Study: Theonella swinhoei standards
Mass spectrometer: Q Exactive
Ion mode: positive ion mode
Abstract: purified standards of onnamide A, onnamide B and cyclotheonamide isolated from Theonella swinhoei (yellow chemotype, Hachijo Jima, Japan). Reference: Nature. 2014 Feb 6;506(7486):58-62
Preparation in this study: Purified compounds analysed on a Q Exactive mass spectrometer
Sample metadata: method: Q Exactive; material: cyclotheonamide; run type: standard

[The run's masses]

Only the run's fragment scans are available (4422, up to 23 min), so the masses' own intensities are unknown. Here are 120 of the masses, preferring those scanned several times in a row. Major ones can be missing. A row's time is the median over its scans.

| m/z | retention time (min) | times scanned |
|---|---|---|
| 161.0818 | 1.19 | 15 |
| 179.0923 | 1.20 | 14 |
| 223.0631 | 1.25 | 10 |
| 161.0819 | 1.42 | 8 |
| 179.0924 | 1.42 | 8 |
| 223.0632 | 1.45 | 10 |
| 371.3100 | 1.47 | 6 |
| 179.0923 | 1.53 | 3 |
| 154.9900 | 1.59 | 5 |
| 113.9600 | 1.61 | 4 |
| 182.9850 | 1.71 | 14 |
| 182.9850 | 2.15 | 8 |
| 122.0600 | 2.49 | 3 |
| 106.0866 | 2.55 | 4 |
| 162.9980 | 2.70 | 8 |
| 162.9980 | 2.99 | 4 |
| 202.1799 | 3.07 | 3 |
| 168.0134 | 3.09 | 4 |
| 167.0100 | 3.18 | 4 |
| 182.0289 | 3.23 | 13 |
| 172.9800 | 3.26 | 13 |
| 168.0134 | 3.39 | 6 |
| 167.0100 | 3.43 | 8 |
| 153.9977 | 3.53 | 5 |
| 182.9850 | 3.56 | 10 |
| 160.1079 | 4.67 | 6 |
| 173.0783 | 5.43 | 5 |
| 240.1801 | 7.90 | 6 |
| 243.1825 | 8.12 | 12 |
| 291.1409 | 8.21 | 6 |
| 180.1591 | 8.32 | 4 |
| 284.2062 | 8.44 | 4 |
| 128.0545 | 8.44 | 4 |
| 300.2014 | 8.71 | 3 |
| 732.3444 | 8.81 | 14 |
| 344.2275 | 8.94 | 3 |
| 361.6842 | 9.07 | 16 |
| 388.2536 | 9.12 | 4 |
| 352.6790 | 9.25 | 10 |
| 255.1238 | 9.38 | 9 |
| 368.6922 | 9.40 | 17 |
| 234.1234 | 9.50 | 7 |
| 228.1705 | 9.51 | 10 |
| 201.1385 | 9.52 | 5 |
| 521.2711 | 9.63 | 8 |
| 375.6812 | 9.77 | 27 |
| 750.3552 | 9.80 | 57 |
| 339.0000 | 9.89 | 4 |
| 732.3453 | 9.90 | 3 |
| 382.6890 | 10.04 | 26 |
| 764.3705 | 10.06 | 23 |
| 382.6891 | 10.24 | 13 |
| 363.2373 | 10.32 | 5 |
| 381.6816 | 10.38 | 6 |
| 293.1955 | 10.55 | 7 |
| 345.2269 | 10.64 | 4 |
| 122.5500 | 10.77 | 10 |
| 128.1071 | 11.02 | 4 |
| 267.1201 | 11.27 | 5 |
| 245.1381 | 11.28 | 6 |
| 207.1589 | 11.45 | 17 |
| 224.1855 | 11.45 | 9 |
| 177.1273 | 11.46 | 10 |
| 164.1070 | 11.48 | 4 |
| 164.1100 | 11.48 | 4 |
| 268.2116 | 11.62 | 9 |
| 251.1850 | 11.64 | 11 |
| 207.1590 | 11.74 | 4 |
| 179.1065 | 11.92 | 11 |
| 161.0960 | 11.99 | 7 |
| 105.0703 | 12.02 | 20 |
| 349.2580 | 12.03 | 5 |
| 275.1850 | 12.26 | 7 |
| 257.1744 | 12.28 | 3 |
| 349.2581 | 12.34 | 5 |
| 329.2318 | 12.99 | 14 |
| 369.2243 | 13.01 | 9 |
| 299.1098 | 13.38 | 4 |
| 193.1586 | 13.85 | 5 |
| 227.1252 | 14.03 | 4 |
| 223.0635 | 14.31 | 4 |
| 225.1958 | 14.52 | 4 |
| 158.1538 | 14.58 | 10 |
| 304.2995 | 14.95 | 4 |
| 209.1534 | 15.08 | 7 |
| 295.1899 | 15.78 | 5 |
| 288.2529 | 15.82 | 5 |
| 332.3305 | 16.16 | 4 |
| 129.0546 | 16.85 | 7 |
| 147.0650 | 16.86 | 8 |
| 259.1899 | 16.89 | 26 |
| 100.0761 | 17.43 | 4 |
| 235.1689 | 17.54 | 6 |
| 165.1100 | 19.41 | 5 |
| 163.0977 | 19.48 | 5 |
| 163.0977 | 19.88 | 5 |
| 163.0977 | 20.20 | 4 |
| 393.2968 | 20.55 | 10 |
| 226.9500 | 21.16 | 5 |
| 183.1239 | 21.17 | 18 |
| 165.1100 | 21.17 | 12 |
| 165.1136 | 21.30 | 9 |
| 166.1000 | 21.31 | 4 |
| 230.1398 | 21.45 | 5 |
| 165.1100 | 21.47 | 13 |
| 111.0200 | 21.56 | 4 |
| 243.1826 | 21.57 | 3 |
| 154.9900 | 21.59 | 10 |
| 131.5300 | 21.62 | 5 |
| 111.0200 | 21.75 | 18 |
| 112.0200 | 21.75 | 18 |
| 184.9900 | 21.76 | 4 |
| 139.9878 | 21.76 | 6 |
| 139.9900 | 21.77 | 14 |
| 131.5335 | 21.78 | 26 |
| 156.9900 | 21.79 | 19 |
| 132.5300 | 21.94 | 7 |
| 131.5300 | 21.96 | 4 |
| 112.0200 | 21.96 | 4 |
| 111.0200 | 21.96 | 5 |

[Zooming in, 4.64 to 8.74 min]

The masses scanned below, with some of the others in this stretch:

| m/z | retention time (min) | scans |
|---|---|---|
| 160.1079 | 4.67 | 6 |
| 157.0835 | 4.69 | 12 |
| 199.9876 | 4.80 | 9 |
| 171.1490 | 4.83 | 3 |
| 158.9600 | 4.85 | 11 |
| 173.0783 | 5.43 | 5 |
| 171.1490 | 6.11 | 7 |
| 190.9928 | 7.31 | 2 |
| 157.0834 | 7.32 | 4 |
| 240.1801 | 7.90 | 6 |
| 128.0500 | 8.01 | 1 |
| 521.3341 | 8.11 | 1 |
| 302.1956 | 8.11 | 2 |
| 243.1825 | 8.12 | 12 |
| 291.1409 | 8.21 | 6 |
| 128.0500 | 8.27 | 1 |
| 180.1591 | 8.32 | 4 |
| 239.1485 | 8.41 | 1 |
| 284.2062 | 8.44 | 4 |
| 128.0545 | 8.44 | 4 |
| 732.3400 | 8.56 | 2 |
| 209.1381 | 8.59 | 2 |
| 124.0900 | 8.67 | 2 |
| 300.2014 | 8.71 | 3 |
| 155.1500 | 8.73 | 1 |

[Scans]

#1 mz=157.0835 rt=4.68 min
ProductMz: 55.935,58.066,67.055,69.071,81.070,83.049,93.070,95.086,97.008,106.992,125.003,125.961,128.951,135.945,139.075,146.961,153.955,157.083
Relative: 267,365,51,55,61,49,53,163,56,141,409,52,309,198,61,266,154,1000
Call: Tentative composition C6H14NaO3+. This spectrum alone may not be enough to confirm it. Much of the strong signal is not assigned to this ion.

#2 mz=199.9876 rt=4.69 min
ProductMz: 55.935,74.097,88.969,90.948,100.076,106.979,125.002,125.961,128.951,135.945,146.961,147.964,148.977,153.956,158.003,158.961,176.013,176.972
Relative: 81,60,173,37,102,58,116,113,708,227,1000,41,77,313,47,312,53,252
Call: Likely inorganic or metal-containing ion. Estimated probability 0.80.

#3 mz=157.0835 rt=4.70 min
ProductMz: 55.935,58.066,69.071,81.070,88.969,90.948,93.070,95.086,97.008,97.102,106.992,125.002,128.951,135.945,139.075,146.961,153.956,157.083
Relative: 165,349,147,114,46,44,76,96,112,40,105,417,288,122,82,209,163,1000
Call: Tentative composition C6H14NaO3+. This spectrum alone may not be enough to confirm it. Much of the strong signal is not assigned to this ion.

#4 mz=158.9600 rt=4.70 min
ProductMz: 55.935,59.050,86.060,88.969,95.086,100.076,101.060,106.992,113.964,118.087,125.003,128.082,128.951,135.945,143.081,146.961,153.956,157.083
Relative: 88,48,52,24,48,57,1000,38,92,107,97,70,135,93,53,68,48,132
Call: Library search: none. No formula scored well. Precursor loses CH2O to 128.951.

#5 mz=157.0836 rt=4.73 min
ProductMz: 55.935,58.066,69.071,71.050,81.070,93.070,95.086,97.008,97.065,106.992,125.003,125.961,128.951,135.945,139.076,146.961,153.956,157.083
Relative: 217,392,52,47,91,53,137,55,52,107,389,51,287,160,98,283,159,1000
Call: Tentative composition C6H14NaO3+. This spectrum alone may not be enough to confirm it. Much of the strong signal is not assigned to this ion.

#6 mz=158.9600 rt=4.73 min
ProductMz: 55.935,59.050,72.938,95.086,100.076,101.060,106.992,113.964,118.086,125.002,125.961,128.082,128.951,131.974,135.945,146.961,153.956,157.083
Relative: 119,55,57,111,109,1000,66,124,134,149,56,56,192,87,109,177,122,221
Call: Likely inorganic or metal-containing ion. A better scan would help confirm this. Estimated probability 0.65.

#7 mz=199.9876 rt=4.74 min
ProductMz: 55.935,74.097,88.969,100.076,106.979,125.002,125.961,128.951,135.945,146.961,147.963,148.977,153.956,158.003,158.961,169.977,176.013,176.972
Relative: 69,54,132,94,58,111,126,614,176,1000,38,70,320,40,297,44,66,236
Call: Likely inorganic or metal-containing ion. Estimated probability 0.80.

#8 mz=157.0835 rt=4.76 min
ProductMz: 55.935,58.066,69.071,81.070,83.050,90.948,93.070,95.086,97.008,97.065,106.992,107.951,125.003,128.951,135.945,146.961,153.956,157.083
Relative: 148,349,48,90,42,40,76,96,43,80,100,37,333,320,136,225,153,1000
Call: Tentative composition C6H14NaO3+. This spectrum alone may not be enough to confirm it. Much of the strong signal is not assigned to this ion.

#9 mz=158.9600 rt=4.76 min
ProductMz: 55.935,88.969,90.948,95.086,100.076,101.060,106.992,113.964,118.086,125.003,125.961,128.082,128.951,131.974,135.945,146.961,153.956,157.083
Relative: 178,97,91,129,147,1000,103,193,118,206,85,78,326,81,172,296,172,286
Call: Likely inorganic or metal-containing ion. A better scan would help confirm this. Estimated probability 0.55.

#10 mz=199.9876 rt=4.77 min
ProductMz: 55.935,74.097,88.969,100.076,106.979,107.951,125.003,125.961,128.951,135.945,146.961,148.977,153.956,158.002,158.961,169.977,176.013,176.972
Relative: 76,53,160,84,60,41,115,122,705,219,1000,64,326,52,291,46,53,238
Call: Likely inorganic or metal-containing ion. Estimated probability 0.80.

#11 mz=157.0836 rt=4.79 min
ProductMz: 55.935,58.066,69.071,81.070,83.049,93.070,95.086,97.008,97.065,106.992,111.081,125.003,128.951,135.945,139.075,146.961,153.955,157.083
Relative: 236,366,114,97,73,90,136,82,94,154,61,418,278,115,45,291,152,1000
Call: Tentative composition C6H14NaO3+. This spectrum alone may not be enough to confirm it. Much of the strong signal is not assigned to this ion.

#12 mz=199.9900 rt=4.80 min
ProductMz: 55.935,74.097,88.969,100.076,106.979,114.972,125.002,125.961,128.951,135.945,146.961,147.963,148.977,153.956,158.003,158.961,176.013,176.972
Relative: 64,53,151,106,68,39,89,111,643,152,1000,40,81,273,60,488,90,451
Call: Likely inorganic or metal-containing ion. Estimated probability 0.80.

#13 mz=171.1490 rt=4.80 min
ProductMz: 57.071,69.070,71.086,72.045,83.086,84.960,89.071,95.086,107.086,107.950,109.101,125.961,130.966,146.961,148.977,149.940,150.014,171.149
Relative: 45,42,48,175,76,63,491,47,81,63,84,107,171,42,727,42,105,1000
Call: Composition C9H19N2O+; not identified further.

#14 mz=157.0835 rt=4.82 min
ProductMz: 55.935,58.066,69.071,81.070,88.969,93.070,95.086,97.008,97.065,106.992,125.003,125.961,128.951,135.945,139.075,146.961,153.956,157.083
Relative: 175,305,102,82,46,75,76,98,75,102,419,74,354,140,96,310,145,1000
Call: Tentative composition C6H14NaO3+. This spectrum alone may not be enough to confirm it. Much of the strong signal is not assigned to this ion.

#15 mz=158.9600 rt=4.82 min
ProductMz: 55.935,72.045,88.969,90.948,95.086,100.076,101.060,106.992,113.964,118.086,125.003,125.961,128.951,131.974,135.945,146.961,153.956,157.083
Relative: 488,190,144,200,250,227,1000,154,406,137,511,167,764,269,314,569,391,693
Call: Likely inorganic or metal-containing ion. A better scan would help confirm this. Estimated probability 0.54.

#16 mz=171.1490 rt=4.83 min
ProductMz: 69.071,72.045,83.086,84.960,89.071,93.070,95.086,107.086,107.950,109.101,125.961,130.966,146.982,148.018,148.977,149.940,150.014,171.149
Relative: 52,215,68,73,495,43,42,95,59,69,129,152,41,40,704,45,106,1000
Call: Tentative composition C9H19N2O+.

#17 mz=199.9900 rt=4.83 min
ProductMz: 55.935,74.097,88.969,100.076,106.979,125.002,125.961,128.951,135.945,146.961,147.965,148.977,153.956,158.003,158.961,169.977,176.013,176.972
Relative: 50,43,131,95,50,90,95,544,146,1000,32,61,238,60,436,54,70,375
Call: Likely inorganic or metal-containing ion. Estimated probability 0.80.

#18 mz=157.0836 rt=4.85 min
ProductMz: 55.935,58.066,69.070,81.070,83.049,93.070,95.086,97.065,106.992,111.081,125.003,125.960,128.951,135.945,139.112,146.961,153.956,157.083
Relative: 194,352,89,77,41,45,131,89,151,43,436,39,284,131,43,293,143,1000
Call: Tentative composition C6H14NaO3+. This spectrum alone may not be enough to confirm it. Much of the strong signal is not assigned to this ion.

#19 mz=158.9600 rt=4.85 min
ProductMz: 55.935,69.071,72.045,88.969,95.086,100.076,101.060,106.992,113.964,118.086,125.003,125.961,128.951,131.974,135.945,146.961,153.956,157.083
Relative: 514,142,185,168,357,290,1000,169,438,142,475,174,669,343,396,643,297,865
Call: Likely inorganic or metal-containing ion. A better scan would help confirm this. Estimated probability 0.56.

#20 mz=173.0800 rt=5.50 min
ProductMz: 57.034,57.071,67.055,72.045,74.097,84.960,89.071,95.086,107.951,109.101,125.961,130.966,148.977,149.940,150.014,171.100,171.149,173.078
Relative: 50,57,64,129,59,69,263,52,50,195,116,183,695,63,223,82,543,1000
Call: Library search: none. No formula scored well. By mass alone: 95.086 C7H11+, 67.055 C5H7+, 57.071 C4H9+, 57.034 C3H5O+.

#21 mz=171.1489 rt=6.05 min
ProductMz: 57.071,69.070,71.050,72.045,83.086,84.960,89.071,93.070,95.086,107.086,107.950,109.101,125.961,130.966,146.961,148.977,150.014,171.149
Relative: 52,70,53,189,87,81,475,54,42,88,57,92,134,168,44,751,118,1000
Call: Composition C9H19N2O+; not identified further.

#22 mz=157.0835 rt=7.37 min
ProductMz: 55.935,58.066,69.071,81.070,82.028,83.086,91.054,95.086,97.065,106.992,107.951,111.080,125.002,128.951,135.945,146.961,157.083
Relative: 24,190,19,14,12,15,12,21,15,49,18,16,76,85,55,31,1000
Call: Tentative composition C6H14NaO3+. This spectrum alone may not be enough to confirm it.

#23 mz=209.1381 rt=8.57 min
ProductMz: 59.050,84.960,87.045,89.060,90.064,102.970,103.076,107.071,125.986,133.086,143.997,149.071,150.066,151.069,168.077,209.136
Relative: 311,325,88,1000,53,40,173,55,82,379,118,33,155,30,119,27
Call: Likely formula C9H20O5 ([M+H]+, ion C9H21O5+). Estimated probability 0.95.
Peaks: 59.050: C3H7O+ | 87.045: C4H7O2+ | 89.060: C4H9O2+ | 103.076: C5H11O2+ | 107.071: C4H11O3+ | 133.086: C6H13O3+ loss of C3H8O2
Possible structures for C9H20O5 [M+H]+ (probability): 2-[2-[2-(2-hydroxyethoxy)ethoxy]ethoxy]propan-1-ol, CC(CO)OCCOCCOCCO (in silico): 16% | COCCOCCOCCOCCO: 6% | not listed: 78%

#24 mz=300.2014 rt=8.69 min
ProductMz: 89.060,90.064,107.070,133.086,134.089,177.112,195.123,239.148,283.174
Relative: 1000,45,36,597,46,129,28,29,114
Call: C12H26O7, seen as [M+NH4]+; assigned to Hexaethylene glycol, OCCOCCOCCOCCOCCOCCO. Estimated probability 0.94. Likely class: Organooxygen compounds.
Peaks: 89.060: C4H9O2+ (*CCOCCO) | 133.086: C6H13O3+ (*CCOCCOCCO) | 283.174: C12H27O7+ loss of NH3
Possible structures for C12H26O7 [M+NH4]+ (probability): Hexaethylene glycol, OCCOCCOCCOCCOCCOCCO: 94% | not listed: 6%

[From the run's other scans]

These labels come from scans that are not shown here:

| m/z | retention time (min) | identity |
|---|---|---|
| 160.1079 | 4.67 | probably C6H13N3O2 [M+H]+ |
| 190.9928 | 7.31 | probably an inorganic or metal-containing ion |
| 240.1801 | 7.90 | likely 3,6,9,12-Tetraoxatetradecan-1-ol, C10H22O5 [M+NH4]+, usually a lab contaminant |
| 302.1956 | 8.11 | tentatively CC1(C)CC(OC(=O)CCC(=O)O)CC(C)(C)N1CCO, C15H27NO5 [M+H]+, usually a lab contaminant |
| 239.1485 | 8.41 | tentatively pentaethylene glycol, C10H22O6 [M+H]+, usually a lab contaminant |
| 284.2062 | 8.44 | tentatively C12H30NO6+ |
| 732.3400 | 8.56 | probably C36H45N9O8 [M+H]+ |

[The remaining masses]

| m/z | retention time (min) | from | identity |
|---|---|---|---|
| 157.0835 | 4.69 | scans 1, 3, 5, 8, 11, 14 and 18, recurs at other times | tentatively C6H14NaO3+ (the spectrum may be mixed) (perhaps background, or a peak's tail) |
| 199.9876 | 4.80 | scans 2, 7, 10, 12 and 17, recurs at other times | probably an inorganic or metal-containing ion (perhaps background, or a peak's tail) |
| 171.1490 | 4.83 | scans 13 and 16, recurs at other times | probably C9H19N2O+ (perhaps background, or a peak's tail) |
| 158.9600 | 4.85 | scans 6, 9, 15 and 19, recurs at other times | probably an inorganic or metal-containing ion (perhaps background, or a peak's tail) |
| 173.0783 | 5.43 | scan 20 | unlabelled |
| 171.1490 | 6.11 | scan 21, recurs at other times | probably C9H19N2O+ (perhaps background, or a peak's tail) |
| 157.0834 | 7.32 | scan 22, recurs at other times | tentatively C6H14NaO3+ (perhaps background, or a peak's tail) |
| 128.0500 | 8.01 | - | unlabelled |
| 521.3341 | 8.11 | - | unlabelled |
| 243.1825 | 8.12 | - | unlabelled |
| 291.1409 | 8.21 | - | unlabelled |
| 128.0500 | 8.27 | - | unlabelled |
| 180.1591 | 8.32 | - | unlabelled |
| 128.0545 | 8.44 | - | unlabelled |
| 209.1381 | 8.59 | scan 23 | probably C9H20O5 [M+H]+ |
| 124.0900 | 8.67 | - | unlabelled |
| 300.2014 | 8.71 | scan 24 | Hexaethylene glycol, C12H26O7 [M+NH4]+, usually a lab contaminant |
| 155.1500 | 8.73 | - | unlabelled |